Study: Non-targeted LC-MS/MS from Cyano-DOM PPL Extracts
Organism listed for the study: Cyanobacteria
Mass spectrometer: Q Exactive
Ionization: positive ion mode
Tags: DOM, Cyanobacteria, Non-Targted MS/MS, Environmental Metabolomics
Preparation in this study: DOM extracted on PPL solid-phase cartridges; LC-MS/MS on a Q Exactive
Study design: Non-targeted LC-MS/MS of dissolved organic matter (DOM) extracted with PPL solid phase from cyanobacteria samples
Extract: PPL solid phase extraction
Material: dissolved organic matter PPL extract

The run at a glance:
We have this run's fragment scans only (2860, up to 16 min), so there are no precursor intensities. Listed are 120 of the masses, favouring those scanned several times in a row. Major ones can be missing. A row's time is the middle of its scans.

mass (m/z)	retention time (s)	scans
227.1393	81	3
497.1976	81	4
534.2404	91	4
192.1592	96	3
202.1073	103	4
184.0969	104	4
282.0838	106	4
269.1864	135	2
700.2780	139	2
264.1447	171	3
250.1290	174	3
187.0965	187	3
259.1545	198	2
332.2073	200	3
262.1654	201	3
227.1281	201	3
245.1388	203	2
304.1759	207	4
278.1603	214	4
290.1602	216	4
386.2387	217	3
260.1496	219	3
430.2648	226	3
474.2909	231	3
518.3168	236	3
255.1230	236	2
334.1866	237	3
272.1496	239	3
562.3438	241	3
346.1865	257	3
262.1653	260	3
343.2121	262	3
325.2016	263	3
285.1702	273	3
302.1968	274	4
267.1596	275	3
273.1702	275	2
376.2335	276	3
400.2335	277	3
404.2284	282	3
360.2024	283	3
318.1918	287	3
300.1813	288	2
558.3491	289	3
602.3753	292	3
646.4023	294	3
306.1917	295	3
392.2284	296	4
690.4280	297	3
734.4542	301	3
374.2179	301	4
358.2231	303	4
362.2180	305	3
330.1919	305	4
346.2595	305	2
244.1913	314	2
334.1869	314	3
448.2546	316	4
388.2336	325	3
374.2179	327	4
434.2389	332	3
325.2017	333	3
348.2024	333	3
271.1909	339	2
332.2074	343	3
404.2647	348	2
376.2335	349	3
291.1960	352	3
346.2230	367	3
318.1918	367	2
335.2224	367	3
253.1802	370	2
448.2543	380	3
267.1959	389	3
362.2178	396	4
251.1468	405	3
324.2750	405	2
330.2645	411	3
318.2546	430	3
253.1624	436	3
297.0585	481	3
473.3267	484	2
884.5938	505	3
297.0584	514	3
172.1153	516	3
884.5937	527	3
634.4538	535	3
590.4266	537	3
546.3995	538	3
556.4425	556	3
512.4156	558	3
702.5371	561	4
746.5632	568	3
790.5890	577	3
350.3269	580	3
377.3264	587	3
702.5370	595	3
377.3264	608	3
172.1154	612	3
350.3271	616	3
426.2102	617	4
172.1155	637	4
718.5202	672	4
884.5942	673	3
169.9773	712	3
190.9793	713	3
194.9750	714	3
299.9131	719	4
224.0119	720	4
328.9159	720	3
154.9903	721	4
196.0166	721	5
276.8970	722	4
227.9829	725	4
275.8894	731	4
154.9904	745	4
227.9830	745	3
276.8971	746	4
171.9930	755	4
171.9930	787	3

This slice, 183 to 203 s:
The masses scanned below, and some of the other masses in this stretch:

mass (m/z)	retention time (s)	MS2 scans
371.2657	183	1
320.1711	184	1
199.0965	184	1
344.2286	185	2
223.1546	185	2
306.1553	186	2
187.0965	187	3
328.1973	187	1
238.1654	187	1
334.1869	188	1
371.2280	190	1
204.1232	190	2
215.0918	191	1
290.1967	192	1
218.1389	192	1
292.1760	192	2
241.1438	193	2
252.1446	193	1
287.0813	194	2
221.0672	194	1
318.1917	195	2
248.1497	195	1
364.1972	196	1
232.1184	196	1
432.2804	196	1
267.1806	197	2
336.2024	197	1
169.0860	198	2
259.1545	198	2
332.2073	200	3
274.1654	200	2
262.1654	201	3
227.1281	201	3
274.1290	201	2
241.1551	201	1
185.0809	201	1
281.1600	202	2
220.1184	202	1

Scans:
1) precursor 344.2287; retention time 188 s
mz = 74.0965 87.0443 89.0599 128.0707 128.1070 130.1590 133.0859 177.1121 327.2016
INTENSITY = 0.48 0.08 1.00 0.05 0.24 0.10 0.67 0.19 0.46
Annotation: The ion is C14H34NO8+. (p = 1.00). Class: Organooxygen compounds.
Peaks: m/z 327.2016 C14H31O8+ loss of NH3; m/z 177.1121 C8H17O4+; m/z 133.0859 C6H13O3+; m/z 89.0599 C4H9O2+; m/z 87.0443 C4H7O2+

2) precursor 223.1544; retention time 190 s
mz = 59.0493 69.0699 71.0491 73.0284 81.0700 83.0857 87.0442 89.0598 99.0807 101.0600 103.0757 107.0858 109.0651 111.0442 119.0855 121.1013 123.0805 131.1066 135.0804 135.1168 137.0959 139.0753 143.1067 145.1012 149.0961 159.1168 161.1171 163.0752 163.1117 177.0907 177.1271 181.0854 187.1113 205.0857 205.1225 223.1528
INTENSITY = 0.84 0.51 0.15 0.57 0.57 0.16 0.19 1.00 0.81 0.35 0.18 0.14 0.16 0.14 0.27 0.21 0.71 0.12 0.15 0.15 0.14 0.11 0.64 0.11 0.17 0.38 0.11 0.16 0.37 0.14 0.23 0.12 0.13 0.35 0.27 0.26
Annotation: Likely formula C10H22O5 ([M+H]+, ion C10H23O5+). (p = 0.99).
Peaks: m/z 223.1528 precursor; m/z 161.1171 C8H17O3+ loss of C2H6O2; m/z 143.1067 C8H15O2+; m/z 139.0753 C8H11O2+; m/z 137.0959 C9H13O+; m/z 135.0804 C9H11O+; m/z 131.1066 C7H15O2+ loss of C3H8O3; m/z 123.0805 C8H11O+; m/z 121.1013 C9H13+; m/z 119.0855 C9H11+; m/z 111.0442 C6H7O2+; m/z 109.0651 C7H9O+; m/z 107.0858 C8H11+; m/z 103.0757 C5H11O2+; m/z 101.0600 C5H9O2+; m/z 99.0807 C6H11O+; m/z 89.0598 C4H9O2+; m/z 87.0442 C4H7O2+; m/z 83.0857 C6H11+; m/z 81.0700 C6H9+; m/z 73.0284 C3H5O2+; m/z 71.0491 C4H7O+; m/z 69.0699 C5H9+; m/z 59.0493 C3H7O+

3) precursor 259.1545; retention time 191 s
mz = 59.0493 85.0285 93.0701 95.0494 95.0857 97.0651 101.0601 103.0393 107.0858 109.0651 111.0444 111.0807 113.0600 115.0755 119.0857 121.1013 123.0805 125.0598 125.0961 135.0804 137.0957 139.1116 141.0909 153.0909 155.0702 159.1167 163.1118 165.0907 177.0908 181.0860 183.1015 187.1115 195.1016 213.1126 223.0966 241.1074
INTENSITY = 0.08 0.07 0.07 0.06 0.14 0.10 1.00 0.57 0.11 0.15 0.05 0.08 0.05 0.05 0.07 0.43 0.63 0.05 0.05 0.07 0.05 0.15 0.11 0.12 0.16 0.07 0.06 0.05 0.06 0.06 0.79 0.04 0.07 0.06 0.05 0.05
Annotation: Tentative composition C13H23O5+. (p = 0.61).
Peaks: m/z 213.1126 C11H17O4+ loss of C2H6O; m/z 195.1016 C11H15O3+; m/z 187.1115 C13H15O+; m/z 183.1015 C10H15O3+ loss of C3H8O2; m/z 181.0860 C10H13O3+; m/z 177.0908 C11H13O2+; m/z 165.0907 C10H13O2+; m/z 163.1118 C11H15O+; m/z 159.1167 C12H15+; m/z 155.0702 C8H11O3+; m/z 153.0909 C9H13O2+; m/z 141.0909 C8H13O2+; m/z 139.1116 C9H15O+; m/z 137.0957 C9H13O+; m/z 135.0804 C9H11O+; m/z 125.0961 C8H13O+; m/z 125.0598 C7H9O2+; m/z 123.0805 C8H11O+; m/z 121.1013 C9H13+; m/z 119.0857 C9H11+; m/z 115.0755 C6H11O2+; m/z 113.0600 C6H9O2+; m/z 111.0807 C7H11O+; m/z 111.0444 C6H7O2+; m/z 109.0651 C7H9O+; m/z 107.0858 C8H11+; m/z 103.0393 C4H7O3+; m/z 101.0601 C5H9O2+; m/z 97.0651 C6H9O+; m/z 95.0857 C7H11+; m/z 95.0494 C6H7O+; m/z 93.0701 C7H9+; m/z 85.0285 C4H5O2+; m/z 59.0493 C3H7O+

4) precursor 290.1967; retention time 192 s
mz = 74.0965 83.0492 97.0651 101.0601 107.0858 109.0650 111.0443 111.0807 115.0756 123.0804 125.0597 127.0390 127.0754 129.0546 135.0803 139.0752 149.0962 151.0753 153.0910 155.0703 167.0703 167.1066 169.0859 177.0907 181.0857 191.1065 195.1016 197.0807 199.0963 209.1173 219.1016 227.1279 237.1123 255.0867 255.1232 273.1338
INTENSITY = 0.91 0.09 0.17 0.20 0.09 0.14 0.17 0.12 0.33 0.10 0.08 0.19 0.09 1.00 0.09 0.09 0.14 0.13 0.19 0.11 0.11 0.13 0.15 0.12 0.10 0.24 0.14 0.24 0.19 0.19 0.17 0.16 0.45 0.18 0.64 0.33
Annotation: Tentative composition C14H28NO5+. (p = 0.85).
Peaks: m/z 227.1279 C12H19O4+; m/z 209.1173 C12H17O3+; m/z 195.1016 C11H15O3+; m/z 191.1065 C12H15O2+; m/z 177.0907 C11H13O2+; m/z 155.0703 C8H11O3+; m/z 153.0910 C9H13O2+; m/z 151.0753 C9H11O2+; m/z 149.0962 C10H13O+; m/z 139.0752 C8H11O2+; m/z 135.0803 C9H11O+; m/z 129.0546 C6H9O3+; m/z 127.0754 C7H11O2+; m/z 127.0390 C6H7O3+; m/z 125.0597 C7H9O2+; m/z 123.0804 C8H11O+; m/z 115.0756 C6H11O2+; m/z 111.0807 C7H11O+; m/z 111.0443 C6H7O2+; m/z 109.0650 C7H9O+; m/z 107.0858 C8H11+; m/z 101.0601 C5H9O2+; m/z 97.0651 C6H9O+; m/z 83.0492 C5H7O+

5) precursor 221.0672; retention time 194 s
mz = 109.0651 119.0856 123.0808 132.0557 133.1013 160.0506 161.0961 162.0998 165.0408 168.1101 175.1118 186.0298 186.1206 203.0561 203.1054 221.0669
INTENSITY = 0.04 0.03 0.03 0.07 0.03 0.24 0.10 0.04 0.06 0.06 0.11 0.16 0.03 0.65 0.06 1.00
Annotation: Tentatively 6-propionylpteridine-2,4(1H,3H)-dione, CCC(=O)c1cnc2[nH]c(=O)[nH]c(=O)c2n1 (C9H8N4O3, [M+H]+). (p = 0.51). Class: Pteridines and derivatives.
Peaks: m/z 221.0669 precursor; m/z 203.0561 C9H7N4O2+ loss of H2O; m/z 165.0408 C6H5N4O2+ loss of C3H4O; m/z 160.0506 C8H6N3O+ loss of CH3NO2; m/z 132.0557 C7H6N3+ loss of C2H3NO3; m/z 109.0651 C7H9O+
Possible structures for C9H8N4O3 [M+H]+ (probability): 6-propionylpteridine-2,4(1H,3H)-dione, CCC(=O)c1cnc2[nH]c(=O)[nH]c(=O)c2n1 51%; other 49%

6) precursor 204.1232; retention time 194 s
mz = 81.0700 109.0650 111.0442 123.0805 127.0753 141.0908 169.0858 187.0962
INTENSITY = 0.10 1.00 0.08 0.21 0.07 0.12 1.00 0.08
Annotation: The ion is C9H18NO4+. (p = 1.00). Class: Lactones.
Peaks: m/z 187.0962 C9H15O4+ loss of NH3; m/z 169.0858 C9H13O3+ loss of H2O + NH3; m/z 141.0908 C8H13O2+ loss of CH5NO2; m/z 127.0753 C7H11O2+ loss of C2H7NO2; m/z 123.0805 C8H11O+; m/z 111.0442 C6H7O2+; m/z 109.0650 C7H9O+; m/z 81.0700 C6H9+

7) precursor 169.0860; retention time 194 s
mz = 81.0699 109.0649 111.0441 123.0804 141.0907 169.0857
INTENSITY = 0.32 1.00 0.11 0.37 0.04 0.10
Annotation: The ion is C9H13O3+. (p = 1.00).
Peaks: m/z 169.0857 precursor; m/z 141.0907 C8H13O2+ loss of CO; m/z 123.0804 C8H11O+ loss of CH2O2; m/z 111.0441 C6H7O2+ loss of C3H6O; m/z 109.0649 C7H9O+ loss of C2H4O2; m/z 81.0699 C6H9+ loss of C3H4O3

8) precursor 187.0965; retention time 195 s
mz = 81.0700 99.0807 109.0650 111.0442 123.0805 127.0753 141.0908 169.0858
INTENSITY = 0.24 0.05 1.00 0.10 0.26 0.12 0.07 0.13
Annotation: The ion is C9H15O4+. (p = 1.00).
Peaks: m/z 169.0858 C9H13O3+ loss of H2O; m/z 141.0908 C8H13O2+ loss of CH2O2; m/z 127.0753 C7H11O2+ loss of C2H4O2; m/z 123.0805 C8H11O+ loss of CH2O2 + H2O; m/z 111.0442 C6H7O2+ loss of C3H8O2; m/z 109.0650 C7H9O+ loss of C2H6O3; m/z 99.0807 C6H11O+ loss of C3H4O3; m/z 81.0700 C6H9+

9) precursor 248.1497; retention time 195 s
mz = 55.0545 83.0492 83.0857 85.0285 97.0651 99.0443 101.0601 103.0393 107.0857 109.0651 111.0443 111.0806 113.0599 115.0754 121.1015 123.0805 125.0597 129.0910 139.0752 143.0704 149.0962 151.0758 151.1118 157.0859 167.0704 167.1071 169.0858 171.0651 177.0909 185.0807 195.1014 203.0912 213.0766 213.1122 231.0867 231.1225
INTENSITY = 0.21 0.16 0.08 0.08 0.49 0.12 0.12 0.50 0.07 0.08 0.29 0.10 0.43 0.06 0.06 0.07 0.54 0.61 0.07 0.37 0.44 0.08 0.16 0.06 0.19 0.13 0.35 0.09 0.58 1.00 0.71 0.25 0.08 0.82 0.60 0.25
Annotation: The ion is C11H22NO5+. (p = 1.00).
Peaks: m/z 231.1225 C11H19O5+ loss of NH3; m/z 213.1122 C11H17O4+ loss of H2O + NH3; m/z 203.0912 C9H15O5+ loss of C2H7N; m/z 195.1014 C11H15O3+ loss of 2 H2O + NH3; m/z 185.0807 C9H13O4+; m/z 177.0909 C11H13O2+; m/z 171.0651 C8H11O4+; m/z 169.0858 C9H13O3+; m/z 167.1071 C10H15O2+; m/z 167.0704 C9H11O3+; m/z 157.0859 C8H13O3+ loss of C3H9NO2; m/z 151.1118 C10H15O+; m/z 151.0758 C9H11O2+; m/z 149.0962 C10H13O+; m/z 143.0704 C7H11O3+; m/z 139.0752 C8H11O2+; m/z 129.0910 C7H13O2+; m/z 125.0597 C7H9O2+; m/z 123.0805 C8H11O+; m/z 121.1015 C9H13+; m/z 115.0754 C6H11O2+; m/z 113.0599 C6H9O2+; m/z 111.0806 C7H11O+; m/z 111.0443 C6H7O2+; m/z 109.0651 C7H9O+; m/z 107.0857 C8H11+; m/z 103.0393 C4H7O3+; m/z 101.0601 C5H9O2+; m/z 99.0443 C5H7O2+; m/z 97.0651 C6H9O+; m/z 85.0285 C4H5O2+; m/z 83.0857 C6H11+; m/z 83.0492 C5H7O+; m/z 55.0545 C4H7+

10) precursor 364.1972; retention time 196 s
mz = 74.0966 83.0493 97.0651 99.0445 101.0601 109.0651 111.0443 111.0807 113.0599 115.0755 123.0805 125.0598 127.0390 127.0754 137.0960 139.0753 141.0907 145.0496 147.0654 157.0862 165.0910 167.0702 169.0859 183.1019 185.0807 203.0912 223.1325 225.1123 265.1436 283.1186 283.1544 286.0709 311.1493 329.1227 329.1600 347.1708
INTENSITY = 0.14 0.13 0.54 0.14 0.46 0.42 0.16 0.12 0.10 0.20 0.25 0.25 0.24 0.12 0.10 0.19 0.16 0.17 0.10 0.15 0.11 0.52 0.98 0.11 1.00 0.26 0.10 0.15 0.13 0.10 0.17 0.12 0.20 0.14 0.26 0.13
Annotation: The ion is C16H30NO8+. (p = 0.98).
Peaks: m/z 347.1708 C16H27O8+ loss of NH3; m/z 329.1600 C16H25O7+ loss of H2O + NH3; m/z 311.1493 C16H23O6+ loss of 2 H2O + NH3; m/z 283.1544 C15H23O5+; m/z 283.1186 C14H19O6+; m/z 265.1436 C15H21O4+; m/z 223.1325 C13H19O3+; m/z 203.0912 C9H15O5+; m/z 185.0807 C9H13O4+; m/z 183.1019 C10H15O3+; m/z 169.0859 C9H13O3+; m/z 167.0702 C9H11O3+; m/z 165.0910 C10H13O2+; m/z 157.0862 C8H13O3+; m/z 147.0654 C6H11O4+; m/z 145.0496 C6H9O4+; m/z 141.0907 C8H13O2+; m/z 139.0753 C8H11O2+; m/z 137.0960 C9H13O+; m/z 127.0754 C7H11O2+; m/z 127.0390 C6H7O3+; m/z 125.0598 C7H9O2+; m/z 123.0805 C8H11O+; m/z 115.0755 C6H11O2+; m/z 113.0599 C6H9O2+; m/z 111.0807 C7H11O+; m/z 111.0443 C6H7O2+; m/z 109.0651 C7H9O+; m/z 101.0601 C5H9O2+; m/z 99.0445 C5H7O2+; m/z 97.0651 C6H9O+; m/z 83.0493 C5H7O+

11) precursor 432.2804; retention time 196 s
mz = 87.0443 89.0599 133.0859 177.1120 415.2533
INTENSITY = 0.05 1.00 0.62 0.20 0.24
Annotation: [M+NH4]+ of C18H38O10, probably Nonaethylene glycol, OCCOCCOCCOCCOCCOCCOCCOCCOCCO. (p = 0.88). Class: Organooxygen compounds.
Peaks: m/z 415.2533 C18H39O10+ loss of NH3; m/z 177.1120 C8H17O4+ from *CCOCCOCCOCCO; m/z 133.0859 C6H13O3+ from *CCOCCOCCO; m/z 89.0599 C4H9O2+ from *CCOCCO; m/z 87.0443 C4H7O2+
Possible structures for C18H38O10 [M+NH4]+ (probability): Nonaethylene glycol, OCCOCCOCCOCCOCCOCCOCCOCCOCCO 88%; other 12%

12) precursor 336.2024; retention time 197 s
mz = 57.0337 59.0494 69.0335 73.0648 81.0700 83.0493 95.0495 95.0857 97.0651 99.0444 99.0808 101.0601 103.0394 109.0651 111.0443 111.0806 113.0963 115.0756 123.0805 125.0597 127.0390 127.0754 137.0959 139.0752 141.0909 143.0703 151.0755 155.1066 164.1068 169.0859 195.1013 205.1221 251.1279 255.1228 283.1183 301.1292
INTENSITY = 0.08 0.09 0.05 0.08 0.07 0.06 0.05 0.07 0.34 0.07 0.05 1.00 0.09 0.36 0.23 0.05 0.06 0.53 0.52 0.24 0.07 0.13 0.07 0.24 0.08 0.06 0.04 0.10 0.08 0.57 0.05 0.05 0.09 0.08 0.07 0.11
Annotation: Likely formula C15H26O7 ([M+NH4]+, ion C15H30NO7+). (p = 0.86).
Peaks: m/z 255.1228 C13H19O5+; m/z 251.1279 C14H19O4+; m/z 205.1221 C13H17O2+; m/z 169.0859 C9H13O3+; m/z 164.1068 C10H14NO+; m/z 155.1066 C9H15O2+; m/z 151.0755 C9H11O2+; m/z 143.0703 C7H11O3+; m/z 141.0909 C8H13O2+; m/z 139.0752 C8H11O2+; m/z 137.0959 C9H13O+; m/z 127.0754 C7H11O2+; m/z 127.0390 C6H7O3+; m/z 125.0597 C7H9O2+; m/z 123.0805 C8H11O+; m/z 115.0756 C6H11O2+; m/z 113.0963 C7H13O+; m/z 111.0806 C7H11O+; m/z 111.0443 C6H7O2+; m/z 109.0651 C7H9O+; m/z 103.0394 C4H7O3+; m/z 101.0601 C5H9O2+; m/z 99.0808 C6H11O+; m/z 99.0444 C5H7O2+; m/z 97.0651 C6H9O+; m/z 95.0857 C7H11+; m/z 95.0495 C6H7O+; m/z 83.0493 C5H7O+; m/z 81.0700 C6H9+; m/z 73.0648 C4H9O+; m/z 69.0335 C4H5O+; m/z 59.0494 C3H7O+; m/z 57.0337 C3H5O+

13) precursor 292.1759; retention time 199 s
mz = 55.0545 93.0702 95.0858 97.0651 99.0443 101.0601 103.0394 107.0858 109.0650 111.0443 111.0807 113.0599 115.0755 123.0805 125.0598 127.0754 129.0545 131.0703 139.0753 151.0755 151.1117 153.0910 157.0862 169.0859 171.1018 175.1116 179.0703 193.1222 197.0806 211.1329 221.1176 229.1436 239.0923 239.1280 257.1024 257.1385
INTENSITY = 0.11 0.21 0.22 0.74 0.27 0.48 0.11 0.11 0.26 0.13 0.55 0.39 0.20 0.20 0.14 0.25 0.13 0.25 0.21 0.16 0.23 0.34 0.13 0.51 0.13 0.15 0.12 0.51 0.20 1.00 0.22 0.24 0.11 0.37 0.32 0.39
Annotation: Tentative composition C13H26NO6+. (p = 0.58).
Peaks: m/z 257.1385 C13H21O5+ loss of H2O + NH3; m/z 239.1280 C13H19O4+ loss of 2 H2O + NH3; m/z 229.1436 C12H21O4+ loss of CH5NO2; m/z 221.1176 C13H17O3+; m/z 211.1329 C12H19O3+; m/z 197.0806 C10H13O4+; m/z 193.1222 C12H17O2+; m/z 179.0703 C10H11O3+; m/z 175.1116 C12H15O+; m/z 171.1018 C9H15O3+; m/z 157.0862 C8H13O3+; m/z 153.0910 C9H13O2+; m/z 151.1117 C10H15O+; m/z 151.0755 C9H11O2+; m/z 139.0753 C8H11O2+; m/z 131.0703 C6H11O3+; m/z 129.0545 C6H9O3+; m/z 127.0754 C7H11O2+; m/z 125.0598 C7H9O2+; m/z 123.0805 C8H11O+; m/z 115.0755 C6H11O2+; m/z 113.0599 C6H9O2+; m/z 111.0807 C7H11O+; m/z 111.0443 C6H7O2+; m/z 109.0650 C7H9O+; m/z 107.0858 C8H11+; m/z 103.0394 C4H7O3+; m/z 101.0601 C5H9O2+; m/z 99.0443 C5H7O2+; m/z 97.0651 C6H9O+; m/z 95.0858 C7H11+; m/z 93.0702 C7H9+; m/z 55.0545 C4H7+

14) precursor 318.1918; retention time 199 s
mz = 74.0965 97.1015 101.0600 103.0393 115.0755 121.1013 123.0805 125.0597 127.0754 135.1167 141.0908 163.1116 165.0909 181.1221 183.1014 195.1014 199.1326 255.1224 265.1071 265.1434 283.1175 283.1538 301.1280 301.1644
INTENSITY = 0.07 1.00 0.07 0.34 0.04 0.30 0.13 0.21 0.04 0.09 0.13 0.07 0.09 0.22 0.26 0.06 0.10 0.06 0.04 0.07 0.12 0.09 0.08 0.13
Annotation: Tentative composition C15H28NO6+. (p = 0.89).
Peaks: m/z 301.1644 C15H25O6+ loss of NH3; m/z 283.1538 C15H23O5+ loss of H2O + NH3; m/z 265.1434 C15H21O4+ loss of 2 H2O + NH3; m/z 255.1224 C13H19O5+; m/z 199.1326 C11H19O3+; m/z 183.1014 C10H15O3+; m/z 181.1221 C11H17O2+; m/z 165.0909 C10H13O2+; m/z 163.1116 C11H15O+; m/z 141.0908 C8H13O2+; m/z 135.1167 C10H15+; m/z 127.0754 C7H11O2+; m/z 125.0597 C7H9O2+; m/z 123.0805 C8H11O+; m/z 121.1013 C9H13+; m/z 115.0755 C6H11O2+; m/z 103.0393 C4H7O3+; m/z 101.0600 C5H9O2+; m/z 97.1015 C7H13+

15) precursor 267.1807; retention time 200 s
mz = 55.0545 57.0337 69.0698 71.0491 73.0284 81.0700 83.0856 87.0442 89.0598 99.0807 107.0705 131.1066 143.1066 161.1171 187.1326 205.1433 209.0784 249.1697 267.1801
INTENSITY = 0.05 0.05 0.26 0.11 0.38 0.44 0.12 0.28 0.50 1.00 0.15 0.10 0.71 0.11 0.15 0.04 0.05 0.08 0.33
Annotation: Likely formula C12H26O6 ([M+H]+, ion C12H27O6+). (p = 0.97). Class: Organooxygen compounds.
Peaks: m/z 267.1801 precursor; m/z 249.1697 C12H25O5+ loss of H2O; m/z 205.1433 C10H21O4+ loss of C2H6O2; m/z 187.1326 C10H19O3+; m/z 161.1171 C8H17O3+; m/z 143.1066 C8H15O2+; m/z 131.1066 C7H15O2+; m/z 107.0705 C4H11O3+; m/z 99.0807 C6H11O+; m/z 89.0598 C4H9O2+; m/z 87.0442 C4H7O2+; m/z 83.0856 C6H11+; m/z 81.0700 C6H9+; m/z 73.0284 C3H5O2+; m/z 71.0491 C4H7O+; m/z 69.0698 C5H9+; m/z 57.0337 C3H5O+; m/z 55.0545 C4H7+
Possible structures for C12H26O6 [M+H]+ (probability): CCC(CO)(COCCO)COCCOCCO (in silico) 9%; 2-[2,2-bis(2-hydroxyethoxymethyl)butoxy]ethanol, CCC(COCCO)(COCCO)COCCO 3%; other 88%

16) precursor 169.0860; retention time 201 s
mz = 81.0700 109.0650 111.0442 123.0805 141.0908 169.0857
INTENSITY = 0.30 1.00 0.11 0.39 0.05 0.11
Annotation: The ion is C9H13O3+. (p = 1.00).
Peaks: m/z 169.0857 precursor; m/z 141.0908 C8H13O2+ loss of CO; m/z 123.0805 C8H11O+ loss of CH2O2; m/z 111.0442 C6H7O2+ loss of C3H6O; m/z 109.0650 C7H9O+ loss of C2H4O2; m/z 81.0700 C6H9+ loss of C3H4O3

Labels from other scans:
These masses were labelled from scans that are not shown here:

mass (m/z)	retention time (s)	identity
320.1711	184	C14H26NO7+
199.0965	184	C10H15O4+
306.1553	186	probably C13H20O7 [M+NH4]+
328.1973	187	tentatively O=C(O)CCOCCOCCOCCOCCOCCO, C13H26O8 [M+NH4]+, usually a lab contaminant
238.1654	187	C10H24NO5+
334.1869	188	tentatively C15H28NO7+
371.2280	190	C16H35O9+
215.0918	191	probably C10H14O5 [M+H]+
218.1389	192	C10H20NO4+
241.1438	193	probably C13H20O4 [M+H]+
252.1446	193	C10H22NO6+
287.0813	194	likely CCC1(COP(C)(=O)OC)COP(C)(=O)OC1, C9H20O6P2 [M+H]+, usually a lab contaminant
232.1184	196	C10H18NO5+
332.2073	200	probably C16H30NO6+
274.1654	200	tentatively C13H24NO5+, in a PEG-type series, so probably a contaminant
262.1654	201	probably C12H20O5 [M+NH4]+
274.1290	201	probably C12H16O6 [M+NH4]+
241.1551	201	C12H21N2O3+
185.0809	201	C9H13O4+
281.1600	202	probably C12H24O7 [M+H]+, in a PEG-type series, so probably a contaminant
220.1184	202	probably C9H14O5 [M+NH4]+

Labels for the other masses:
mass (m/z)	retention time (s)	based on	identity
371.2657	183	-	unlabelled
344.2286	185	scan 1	C14H34NO8+, in a PEG-type series, so probably a contaminant
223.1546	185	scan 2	probably C10H22O5 [M+H]+, in a PEG-type series, so probably a contaminant
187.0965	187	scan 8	C9H15O4+
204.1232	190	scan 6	C9H18NO4+
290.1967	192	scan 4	tentatively C14H28NO5+
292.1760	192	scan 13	tentatively C13H26NO6+
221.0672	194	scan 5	tentatively 6-propionylpteridine-2,4(1H,3H)-dione, C9H8N4O3 [M+H]+
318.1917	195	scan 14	tentatively C15H28NO6+, in a PEG-type series, so probably a contaminant
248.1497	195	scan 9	C11H22NO5+
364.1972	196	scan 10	C16H30NO8+
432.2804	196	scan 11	likely Nonaethylene glycol, C18H38O10 [M+NH4]+, usually a lab contaminant
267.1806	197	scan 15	probably C12H26O6 [M+H]+, in a PEG-type series, so probably a contaminant
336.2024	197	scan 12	probably C15H26O7 [M+NH4]+
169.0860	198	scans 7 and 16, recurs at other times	C9H13O3+ (perhaps background, or a peak's tail)
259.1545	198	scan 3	tentatively C13H23O5+
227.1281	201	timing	probably [M+H-H2O]+ of the molecule that gives 262.1654 (C12H20O5)

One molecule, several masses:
- At 201 s, 2 masses probably come from one molecule, C12H20O5: 262.1654 [M+NH4]+ and 227.1281 [M+H-H2O]+.